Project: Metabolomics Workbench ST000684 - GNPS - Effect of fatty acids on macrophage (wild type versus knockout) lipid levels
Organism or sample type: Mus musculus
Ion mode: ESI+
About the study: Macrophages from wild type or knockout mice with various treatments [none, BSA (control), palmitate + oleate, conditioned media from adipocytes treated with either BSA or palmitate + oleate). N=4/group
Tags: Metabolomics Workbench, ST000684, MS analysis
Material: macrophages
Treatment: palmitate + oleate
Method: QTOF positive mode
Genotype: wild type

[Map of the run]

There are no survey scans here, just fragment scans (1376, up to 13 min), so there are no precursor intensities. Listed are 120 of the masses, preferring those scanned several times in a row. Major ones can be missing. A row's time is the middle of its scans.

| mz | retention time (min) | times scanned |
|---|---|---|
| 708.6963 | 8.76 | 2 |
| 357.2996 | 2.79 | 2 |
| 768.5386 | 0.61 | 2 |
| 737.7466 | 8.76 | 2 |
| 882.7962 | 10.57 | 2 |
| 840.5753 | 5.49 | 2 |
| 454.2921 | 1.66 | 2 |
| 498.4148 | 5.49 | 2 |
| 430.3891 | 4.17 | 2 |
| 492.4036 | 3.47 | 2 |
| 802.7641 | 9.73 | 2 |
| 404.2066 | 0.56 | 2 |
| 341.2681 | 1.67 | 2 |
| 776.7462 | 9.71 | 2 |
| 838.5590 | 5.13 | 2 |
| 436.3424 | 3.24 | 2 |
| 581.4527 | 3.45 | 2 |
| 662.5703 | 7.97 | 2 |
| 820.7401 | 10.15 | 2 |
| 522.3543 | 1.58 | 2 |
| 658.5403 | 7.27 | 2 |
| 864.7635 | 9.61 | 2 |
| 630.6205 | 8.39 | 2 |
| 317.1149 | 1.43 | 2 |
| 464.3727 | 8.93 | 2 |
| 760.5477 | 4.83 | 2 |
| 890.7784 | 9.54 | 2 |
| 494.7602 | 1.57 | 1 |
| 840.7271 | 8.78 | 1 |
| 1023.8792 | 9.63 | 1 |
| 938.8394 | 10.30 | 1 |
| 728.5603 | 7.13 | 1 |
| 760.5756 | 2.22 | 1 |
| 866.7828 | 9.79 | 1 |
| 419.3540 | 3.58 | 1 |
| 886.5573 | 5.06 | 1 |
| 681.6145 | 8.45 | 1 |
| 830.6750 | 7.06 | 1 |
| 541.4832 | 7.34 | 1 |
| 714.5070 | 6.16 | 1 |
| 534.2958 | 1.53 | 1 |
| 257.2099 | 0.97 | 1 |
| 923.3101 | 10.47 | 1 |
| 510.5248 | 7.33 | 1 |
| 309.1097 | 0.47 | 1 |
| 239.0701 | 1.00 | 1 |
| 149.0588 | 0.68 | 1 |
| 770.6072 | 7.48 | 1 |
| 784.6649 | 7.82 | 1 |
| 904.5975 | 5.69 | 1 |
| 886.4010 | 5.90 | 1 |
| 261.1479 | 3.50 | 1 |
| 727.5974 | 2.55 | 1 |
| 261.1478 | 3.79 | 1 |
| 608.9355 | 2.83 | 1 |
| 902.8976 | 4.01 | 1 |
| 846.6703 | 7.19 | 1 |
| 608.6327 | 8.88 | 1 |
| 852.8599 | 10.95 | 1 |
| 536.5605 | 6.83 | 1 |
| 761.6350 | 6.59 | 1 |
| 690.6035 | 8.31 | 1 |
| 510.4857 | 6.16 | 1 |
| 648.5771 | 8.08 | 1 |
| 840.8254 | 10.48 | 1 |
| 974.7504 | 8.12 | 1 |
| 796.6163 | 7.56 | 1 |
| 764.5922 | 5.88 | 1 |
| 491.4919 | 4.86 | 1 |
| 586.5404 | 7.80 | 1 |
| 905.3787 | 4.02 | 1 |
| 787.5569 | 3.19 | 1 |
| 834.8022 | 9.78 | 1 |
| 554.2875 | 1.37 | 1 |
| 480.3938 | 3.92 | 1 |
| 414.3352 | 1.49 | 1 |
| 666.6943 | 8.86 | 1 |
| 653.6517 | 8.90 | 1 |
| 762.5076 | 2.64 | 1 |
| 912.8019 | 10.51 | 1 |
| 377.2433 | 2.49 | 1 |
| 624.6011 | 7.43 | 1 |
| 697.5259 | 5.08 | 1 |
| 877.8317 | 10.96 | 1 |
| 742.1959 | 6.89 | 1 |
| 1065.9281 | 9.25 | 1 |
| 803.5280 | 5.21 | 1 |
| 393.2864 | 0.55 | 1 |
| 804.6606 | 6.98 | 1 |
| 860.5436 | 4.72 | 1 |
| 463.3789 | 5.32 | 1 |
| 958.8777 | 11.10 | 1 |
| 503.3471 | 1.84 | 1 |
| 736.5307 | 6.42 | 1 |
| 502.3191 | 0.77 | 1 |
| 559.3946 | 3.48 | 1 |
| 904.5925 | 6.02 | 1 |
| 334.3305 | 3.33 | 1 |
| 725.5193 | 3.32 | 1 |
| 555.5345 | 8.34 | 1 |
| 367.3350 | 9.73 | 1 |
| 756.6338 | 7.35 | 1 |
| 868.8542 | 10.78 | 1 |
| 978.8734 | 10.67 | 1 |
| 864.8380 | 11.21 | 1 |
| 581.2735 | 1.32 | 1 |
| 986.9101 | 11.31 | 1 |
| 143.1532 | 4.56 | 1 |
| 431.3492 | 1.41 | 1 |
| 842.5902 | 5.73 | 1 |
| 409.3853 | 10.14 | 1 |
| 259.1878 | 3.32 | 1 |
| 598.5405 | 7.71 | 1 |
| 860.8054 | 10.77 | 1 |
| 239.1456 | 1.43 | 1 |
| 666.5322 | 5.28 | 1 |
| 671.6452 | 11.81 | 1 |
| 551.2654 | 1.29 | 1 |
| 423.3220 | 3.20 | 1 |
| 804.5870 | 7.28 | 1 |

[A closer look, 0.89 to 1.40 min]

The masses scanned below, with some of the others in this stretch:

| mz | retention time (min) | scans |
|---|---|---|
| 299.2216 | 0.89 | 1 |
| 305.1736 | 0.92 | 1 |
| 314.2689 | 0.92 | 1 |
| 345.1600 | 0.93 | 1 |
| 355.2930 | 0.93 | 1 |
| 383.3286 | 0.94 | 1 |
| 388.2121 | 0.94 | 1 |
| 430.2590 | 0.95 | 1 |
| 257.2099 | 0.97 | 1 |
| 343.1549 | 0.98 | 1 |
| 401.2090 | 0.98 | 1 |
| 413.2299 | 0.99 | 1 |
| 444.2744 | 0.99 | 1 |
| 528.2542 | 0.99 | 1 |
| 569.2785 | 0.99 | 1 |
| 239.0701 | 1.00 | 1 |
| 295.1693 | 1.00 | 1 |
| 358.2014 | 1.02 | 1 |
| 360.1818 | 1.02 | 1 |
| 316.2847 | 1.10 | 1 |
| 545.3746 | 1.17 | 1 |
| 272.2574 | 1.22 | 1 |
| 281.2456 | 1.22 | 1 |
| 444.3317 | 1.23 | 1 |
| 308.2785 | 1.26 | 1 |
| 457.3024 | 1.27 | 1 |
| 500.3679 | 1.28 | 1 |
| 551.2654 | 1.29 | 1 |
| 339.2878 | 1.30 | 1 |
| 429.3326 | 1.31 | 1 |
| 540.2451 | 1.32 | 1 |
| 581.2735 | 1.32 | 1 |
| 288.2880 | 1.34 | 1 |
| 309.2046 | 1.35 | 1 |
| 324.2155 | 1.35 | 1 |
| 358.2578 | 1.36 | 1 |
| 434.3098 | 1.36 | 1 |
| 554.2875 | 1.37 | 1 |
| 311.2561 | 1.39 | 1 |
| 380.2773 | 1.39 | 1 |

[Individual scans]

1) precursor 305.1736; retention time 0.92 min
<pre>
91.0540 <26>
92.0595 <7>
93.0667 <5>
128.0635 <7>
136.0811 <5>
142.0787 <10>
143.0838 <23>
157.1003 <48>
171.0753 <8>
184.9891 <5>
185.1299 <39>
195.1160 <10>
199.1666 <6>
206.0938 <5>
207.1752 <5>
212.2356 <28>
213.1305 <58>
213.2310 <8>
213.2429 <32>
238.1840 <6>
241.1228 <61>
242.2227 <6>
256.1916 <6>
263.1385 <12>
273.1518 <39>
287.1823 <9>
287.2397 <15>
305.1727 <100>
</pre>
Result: Ion formula probably C18H25O4+.

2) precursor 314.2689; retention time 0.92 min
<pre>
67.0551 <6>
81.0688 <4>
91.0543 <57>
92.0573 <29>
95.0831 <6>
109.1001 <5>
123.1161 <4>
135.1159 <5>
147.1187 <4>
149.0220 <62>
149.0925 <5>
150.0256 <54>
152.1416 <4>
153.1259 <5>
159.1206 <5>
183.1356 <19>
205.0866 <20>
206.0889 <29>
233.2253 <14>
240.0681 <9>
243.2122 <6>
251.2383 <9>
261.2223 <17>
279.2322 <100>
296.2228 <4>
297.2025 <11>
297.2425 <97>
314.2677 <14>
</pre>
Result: Ion C18H36NO3+, likely [M+NH4]+ of C18H32O3; structure open. (p = 0.80).
Annotated peaks:
- m/z 314.2677 C18H36NO3+ (precursor)
- m/z 297.2425 C18H33O3+ loss of NH3
- m/z 279.2322 C18H31O2+ loss of H2O + NH3
- m/z 261.2223 C18H29O+ loss of 2 H2O + NH3
- m/z 233.2253 C17H29+
- m/z 135.1159 C10H15+
- m/z 123.1161 C9H15+
- m/z 109.1001 C8H13+
- m/z 91.0543 C7H7+
- m/z 67.0551 C5H7+

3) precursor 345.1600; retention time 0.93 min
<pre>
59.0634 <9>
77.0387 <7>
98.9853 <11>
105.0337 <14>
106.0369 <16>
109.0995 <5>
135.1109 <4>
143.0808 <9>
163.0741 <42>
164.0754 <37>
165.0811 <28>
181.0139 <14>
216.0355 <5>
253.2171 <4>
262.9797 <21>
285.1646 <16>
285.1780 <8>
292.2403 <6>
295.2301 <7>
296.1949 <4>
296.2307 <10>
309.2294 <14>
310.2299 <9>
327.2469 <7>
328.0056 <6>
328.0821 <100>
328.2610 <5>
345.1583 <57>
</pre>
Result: Small ions: 143.0808 C6H11N2O2+, 77.0387 C6H5+.

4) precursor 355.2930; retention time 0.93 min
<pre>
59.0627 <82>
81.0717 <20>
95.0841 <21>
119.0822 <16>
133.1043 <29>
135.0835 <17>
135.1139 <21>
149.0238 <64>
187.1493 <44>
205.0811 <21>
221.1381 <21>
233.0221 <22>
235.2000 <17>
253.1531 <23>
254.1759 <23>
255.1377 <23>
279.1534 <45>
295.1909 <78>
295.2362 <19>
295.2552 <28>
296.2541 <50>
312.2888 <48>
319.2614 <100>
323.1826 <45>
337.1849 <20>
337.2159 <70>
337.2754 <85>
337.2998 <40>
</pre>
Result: Ion formula probably C20H39N2O3+. This ion alone may not settle the call.

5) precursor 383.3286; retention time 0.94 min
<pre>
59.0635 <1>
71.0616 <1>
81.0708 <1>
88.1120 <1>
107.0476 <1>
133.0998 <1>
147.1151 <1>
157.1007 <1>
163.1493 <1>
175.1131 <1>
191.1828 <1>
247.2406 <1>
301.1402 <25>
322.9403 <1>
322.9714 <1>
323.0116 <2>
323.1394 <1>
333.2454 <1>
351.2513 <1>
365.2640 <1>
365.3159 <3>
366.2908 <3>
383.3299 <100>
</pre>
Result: Neutral losses: H2O to 365.3159. Small ions: 157.1007 C12H13+.

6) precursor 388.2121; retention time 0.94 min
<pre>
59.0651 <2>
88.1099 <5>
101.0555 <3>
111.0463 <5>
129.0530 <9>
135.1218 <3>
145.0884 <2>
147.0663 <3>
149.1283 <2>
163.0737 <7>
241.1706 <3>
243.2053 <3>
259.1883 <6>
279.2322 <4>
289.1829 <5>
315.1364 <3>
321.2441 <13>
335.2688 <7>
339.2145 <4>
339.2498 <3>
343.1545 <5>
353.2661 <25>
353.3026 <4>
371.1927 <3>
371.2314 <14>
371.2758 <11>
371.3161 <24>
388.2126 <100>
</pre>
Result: Ion formula probably C22H30NO5+.

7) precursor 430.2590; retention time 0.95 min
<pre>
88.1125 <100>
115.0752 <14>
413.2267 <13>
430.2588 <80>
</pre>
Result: Formula candidates: C25H36NO5+, score 0.61. Under C25H36NO5+: peaks explained: 115.0752 C6H11O2+, 88.1125 C5H14N+.

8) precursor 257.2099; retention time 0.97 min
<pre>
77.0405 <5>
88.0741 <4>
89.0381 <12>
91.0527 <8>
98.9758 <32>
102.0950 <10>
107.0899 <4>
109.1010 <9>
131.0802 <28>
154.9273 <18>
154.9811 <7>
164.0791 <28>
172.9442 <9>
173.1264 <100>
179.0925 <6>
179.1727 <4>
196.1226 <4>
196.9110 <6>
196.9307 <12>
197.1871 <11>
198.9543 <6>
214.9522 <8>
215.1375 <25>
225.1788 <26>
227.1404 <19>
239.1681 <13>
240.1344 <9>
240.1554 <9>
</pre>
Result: Neutral losses: C2H4O2 to 197.1871. Small ions: 109.1010 C8H13+.

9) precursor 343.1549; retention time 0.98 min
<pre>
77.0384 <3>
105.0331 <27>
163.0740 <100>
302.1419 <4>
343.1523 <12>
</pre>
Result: [M+H]+ of C20H22O5; best candidate, uncertain: Di(propylene glycol) dibenzoate, CC(COCC(C)OC(=O)c1ccccc1)OC(=O)c1ccccc1. (p = 0.69). Likely class: Benzene and substituted derivatives.
Annotated peaks:
- m/z 343.1523 C20H23O5+ (precursor)
- m/z 163.0740 C10H11O2+
- m/z 105.0331 C7H5O+
Possible structures for C20H22O5 [M+H]+ (probability):
- Di(propylene glycol) dibenzoate, CC(COCC(C)OC(=O)c1ccccc1)OC(=O)c1ccccc1, p=0.69
- 2-(2-benzoyloxypropoxy)propyl benzoate, CC(COC(=O)c1ccccc1)OCC(C)OC(=O)c1ccccc1, p=0.09
- 3-(3-benzoyloxypropoxy)propyl benzoate, O=C(OCCCOCCCOC(=O)c1ccccc1)c1ccccc1, p=0.08
- 2-(1-benzoyloxypropan-2-yloxy)propyl benzoate, CC(COC(=O)c1ccccc1)OC(C)COC(=O)c1ccccc1, p=0.08
- none of these, p=0.06

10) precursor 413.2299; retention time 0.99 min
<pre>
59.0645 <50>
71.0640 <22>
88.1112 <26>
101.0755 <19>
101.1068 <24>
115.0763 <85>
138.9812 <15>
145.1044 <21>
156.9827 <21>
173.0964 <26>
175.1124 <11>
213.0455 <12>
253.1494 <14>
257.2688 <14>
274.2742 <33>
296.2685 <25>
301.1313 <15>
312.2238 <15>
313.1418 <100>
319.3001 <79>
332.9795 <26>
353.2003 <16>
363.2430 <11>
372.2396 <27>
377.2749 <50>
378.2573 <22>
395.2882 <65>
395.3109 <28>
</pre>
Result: Small ions: 101.1068 C5H13N2+, 88.1112 C5H14N+.

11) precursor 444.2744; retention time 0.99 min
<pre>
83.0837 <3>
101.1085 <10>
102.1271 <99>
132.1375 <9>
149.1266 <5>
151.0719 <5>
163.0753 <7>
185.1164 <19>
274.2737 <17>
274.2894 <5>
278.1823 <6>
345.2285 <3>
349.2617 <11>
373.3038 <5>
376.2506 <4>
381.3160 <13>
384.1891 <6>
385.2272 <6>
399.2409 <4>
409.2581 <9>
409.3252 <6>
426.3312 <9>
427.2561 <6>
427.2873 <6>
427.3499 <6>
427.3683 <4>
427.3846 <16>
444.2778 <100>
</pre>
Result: Small ions: 132.1375 C7H18NO+, 102.1271 C6H16N+. Formula candidates: C26H38NO5+, score 0.35.

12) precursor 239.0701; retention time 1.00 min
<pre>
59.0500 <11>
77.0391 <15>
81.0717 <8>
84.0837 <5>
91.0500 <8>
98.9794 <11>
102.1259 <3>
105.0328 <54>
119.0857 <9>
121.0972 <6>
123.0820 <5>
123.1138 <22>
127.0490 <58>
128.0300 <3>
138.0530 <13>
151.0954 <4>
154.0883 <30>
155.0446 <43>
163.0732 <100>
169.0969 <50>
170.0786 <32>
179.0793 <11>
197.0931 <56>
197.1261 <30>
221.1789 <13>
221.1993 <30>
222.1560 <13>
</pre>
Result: Ion formula probably C15H11O3+. This spectrum alone may not be enough to confirm it.

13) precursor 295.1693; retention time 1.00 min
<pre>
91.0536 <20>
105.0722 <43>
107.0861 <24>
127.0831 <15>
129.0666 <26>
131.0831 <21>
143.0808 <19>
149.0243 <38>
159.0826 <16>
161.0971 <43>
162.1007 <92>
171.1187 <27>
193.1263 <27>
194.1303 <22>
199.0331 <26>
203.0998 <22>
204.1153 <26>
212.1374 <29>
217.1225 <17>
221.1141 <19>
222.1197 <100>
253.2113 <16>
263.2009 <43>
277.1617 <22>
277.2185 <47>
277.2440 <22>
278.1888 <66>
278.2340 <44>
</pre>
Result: Ion formula probably C20H23O2+.

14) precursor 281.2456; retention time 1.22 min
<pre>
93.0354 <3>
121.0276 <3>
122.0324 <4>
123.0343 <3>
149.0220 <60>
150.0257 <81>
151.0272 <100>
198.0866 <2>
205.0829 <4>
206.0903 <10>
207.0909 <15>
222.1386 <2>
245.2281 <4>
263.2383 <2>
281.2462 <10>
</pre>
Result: Ion formula probably C18H33O2+. This ion alone may not settle the call. Much of the strong signal is not assigned to this ion.

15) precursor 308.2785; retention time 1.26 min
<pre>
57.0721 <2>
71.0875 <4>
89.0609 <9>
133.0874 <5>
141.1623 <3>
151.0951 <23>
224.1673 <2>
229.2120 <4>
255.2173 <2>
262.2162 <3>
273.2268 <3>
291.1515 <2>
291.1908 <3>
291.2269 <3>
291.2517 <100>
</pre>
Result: Ion formula probably C16H38NO4+. This spectrum alone may not be enough to confirm it. (p = 0.67).
Annotated peaks:
- m/z 291.2517 C16H35O4+ loss of NH3
- m/z 151.0951 C6H15O4+
Possible structures for C16H34O4 [M+NH4]+ (probability):
- 2-[2-(2-decoxyethoxy)ethoxy]ethanol, CCCCCCCCCCOCCOCCOCCO, p=0.25
- 2-[2-(2-decan-2-yloxyethoxy)ethoxy]ethanol, CCCCCCCCC(C)OCCOCCOCCO, p=0.11
- none of these, p=0.64

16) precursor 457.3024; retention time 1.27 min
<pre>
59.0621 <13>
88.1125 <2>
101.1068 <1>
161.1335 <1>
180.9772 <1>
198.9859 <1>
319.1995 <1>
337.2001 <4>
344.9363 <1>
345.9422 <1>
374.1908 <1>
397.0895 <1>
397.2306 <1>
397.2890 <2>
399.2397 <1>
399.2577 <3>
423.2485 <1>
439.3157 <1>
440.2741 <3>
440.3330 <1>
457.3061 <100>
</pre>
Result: Neutral losses: NH3 to 440.2741. Small ions: 101.1068 C5H13N2+, 88.1125 C5H14N+.

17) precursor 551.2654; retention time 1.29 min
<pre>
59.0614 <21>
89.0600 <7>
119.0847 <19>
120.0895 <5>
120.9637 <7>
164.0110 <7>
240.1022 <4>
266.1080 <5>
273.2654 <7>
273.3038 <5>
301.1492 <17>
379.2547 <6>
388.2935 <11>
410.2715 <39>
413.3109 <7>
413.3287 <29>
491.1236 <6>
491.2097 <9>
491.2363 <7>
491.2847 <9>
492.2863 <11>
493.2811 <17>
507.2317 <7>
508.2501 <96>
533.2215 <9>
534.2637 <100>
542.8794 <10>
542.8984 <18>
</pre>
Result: Small ions: 119.0847 C9H11+, 89.0600 C4H9O2+.

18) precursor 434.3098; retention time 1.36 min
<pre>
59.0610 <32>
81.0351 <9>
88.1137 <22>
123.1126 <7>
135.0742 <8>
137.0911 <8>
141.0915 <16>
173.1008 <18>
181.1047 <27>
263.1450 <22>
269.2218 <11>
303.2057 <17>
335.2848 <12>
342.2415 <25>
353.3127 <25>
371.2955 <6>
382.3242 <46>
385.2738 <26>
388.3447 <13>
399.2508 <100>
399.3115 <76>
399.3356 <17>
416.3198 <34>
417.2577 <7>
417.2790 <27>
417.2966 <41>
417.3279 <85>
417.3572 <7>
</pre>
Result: Small ions: 141.0915 C8H13O2+, 59.0610 C2H7N2+.

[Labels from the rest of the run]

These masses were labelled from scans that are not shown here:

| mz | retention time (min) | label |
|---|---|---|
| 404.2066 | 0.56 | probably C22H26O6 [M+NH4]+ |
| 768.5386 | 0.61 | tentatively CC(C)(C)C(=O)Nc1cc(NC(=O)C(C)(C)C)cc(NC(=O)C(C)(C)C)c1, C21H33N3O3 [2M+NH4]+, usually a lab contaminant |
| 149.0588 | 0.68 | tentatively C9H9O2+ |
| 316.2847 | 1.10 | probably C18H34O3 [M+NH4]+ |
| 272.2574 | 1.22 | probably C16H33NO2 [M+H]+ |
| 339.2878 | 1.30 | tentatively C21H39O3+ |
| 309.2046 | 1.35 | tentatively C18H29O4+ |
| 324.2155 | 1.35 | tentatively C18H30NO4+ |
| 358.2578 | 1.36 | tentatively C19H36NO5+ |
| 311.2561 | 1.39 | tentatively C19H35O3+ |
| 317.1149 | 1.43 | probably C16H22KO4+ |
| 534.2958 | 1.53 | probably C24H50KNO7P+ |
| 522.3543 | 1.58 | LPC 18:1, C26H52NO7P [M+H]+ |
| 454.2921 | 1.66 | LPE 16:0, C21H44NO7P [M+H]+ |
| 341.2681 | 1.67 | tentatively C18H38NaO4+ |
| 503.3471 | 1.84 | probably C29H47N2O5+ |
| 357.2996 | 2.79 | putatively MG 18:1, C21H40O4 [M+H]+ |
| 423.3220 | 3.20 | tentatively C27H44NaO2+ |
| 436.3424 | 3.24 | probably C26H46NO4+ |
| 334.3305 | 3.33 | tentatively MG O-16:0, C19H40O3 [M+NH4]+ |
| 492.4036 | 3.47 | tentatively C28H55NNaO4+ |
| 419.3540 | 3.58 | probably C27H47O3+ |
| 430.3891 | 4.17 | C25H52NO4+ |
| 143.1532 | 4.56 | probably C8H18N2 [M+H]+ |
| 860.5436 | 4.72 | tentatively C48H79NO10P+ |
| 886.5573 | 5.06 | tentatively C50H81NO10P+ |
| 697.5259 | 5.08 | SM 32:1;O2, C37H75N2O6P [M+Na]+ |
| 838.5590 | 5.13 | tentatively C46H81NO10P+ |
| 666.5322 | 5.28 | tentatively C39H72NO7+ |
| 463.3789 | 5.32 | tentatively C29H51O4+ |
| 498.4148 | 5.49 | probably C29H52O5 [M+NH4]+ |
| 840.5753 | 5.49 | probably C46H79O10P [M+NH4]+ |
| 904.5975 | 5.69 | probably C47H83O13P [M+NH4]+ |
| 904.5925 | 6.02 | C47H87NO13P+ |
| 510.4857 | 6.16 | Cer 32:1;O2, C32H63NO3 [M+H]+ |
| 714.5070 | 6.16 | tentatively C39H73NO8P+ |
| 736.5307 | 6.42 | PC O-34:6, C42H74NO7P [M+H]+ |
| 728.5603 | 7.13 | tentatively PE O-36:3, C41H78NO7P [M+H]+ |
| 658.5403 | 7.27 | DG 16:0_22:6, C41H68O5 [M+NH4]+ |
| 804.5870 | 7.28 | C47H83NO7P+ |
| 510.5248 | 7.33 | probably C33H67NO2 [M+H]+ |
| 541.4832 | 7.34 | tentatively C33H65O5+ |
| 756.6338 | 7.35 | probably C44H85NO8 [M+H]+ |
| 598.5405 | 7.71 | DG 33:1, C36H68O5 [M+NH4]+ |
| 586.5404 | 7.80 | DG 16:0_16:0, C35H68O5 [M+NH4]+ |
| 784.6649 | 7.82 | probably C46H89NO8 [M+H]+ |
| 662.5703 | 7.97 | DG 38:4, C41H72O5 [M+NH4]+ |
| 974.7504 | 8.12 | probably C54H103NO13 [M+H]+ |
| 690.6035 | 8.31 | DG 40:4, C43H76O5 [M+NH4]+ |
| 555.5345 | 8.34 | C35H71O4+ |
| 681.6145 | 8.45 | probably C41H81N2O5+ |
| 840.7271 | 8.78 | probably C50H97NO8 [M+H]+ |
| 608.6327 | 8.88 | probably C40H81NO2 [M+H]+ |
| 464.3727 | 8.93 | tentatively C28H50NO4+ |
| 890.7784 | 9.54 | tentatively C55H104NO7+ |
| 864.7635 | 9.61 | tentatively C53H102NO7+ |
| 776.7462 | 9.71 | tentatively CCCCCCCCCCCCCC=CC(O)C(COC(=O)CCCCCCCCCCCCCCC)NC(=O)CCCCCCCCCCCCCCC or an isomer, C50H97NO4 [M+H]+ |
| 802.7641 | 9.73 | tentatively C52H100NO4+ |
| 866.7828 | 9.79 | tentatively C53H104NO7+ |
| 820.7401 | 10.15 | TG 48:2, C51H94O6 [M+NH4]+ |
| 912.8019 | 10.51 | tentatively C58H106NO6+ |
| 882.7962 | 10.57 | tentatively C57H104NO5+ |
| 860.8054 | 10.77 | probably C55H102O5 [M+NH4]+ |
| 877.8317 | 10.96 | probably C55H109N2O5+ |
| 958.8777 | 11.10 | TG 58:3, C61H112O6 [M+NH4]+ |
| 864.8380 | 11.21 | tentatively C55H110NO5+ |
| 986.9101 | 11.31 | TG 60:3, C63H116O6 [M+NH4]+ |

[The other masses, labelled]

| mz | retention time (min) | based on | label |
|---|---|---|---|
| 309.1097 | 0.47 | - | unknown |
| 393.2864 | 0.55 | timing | probably [M+NH4]+ of the molecule that gives 768.5386 (C21H33N3O3), usually a lab contaminant |
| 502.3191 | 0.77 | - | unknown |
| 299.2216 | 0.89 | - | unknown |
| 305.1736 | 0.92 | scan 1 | tentatively C18H25O4+ |
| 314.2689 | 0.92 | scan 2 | probably C18H32O3 [M+NH4]+ |
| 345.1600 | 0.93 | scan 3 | unknown |
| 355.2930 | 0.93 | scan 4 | tentatively C20H39N2O3+ |
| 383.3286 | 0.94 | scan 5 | unknown |
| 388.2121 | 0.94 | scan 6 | tentatively C22H30NO5+ |
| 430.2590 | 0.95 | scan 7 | unknown |
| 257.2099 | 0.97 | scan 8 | unknown |
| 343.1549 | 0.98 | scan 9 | tentatively Di(propylene glycol) dibenzoate, C20H22O5 [M+H]+, usually a lab contaminant |
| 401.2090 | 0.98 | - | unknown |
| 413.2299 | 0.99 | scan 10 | unknown |
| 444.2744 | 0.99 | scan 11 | unknown |
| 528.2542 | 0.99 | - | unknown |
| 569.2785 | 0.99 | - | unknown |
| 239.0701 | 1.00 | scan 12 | tentatively C15H11O3+ |
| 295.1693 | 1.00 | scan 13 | tentatively C20H23O2+ |
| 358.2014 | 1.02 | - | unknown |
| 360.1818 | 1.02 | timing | probably [M+NH4]+ of the molecule that gives 343.1549 (tentatively Di(propylene glycol) dibenzoate), usually a lab contaminant |
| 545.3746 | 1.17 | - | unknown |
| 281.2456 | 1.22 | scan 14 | tentatively C18H33O2+ (the spectrum may be mixed) |
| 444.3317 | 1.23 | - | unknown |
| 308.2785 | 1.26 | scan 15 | tentatively C16H38NO4+ |
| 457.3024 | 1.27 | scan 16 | unknown |
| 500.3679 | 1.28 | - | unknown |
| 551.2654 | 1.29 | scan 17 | unknown |
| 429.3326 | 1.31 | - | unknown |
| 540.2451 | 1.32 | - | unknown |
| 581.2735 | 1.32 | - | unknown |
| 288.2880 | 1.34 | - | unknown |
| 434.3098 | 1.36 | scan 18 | unknown |
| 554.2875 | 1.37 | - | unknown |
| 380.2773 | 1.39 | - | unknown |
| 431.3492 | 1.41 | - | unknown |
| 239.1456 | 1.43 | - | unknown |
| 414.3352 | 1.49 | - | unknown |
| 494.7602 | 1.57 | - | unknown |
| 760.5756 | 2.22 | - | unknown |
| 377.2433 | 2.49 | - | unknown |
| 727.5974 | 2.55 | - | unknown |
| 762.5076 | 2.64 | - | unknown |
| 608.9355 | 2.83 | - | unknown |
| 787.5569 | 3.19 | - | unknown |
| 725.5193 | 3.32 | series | probably an ethoxylated polymer, in a series 44.026 Da apart in neutral mass |
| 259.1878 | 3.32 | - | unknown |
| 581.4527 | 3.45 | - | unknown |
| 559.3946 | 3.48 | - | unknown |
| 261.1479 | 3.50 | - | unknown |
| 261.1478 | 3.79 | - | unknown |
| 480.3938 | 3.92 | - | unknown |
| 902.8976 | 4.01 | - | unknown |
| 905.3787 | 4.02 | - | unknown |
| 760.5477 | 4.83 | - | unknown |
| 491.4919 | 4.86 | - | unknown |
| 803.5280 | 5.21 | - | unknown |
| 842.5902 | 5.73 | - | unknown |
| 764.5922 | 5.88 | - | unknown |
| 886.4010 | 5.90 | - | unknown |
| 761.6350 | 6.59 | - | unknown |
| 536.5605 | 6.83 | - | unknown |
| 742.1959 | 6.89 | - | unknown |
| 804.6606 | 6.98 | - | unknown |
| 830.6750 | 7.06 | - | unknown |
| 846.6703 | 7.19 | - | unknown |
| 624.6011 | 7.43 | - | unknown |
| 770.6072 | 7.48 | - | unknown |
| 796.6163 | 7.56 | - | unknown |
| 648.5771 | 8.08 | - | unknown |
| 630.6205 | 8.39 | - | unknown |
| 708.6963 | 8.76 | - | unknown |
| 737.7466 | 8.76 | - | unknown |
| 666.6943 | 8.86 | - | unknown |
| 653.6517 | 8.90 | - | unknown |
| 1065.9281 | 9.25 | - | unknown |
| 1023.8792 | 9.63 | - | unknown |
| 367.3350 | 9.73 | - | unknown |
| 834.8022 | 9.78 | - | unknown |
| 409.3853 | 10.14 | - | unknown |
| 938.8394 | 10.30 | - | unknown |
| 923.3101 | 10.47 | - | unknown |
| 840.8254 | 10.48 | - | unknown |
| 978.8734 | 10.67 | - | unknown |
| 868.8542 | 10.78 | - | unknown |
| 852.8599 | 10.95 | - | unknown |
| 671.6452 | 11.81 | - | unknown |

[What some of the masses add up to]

- At 0.61 min, 2 masses probably come from one molecule, tentatively CC(C)(C)C(=O)Nc1cc(NC(=O)C(C)(C)C)cc(NC(=O)C(C)(C)C)c1 (C21H33N3O3), usually a lab contaminant: 768.5386 [2M+NH4]+ and 393.2864 [M+NH4]+.
- At 0.98 min, 2 masses probably come from one molecule, tentatively Di(propylene glycol) dibenzoate (C20H22O5), usually a lab contaminant: 343.1549 [M+H]+ and 360.1818 [M+NH4]+.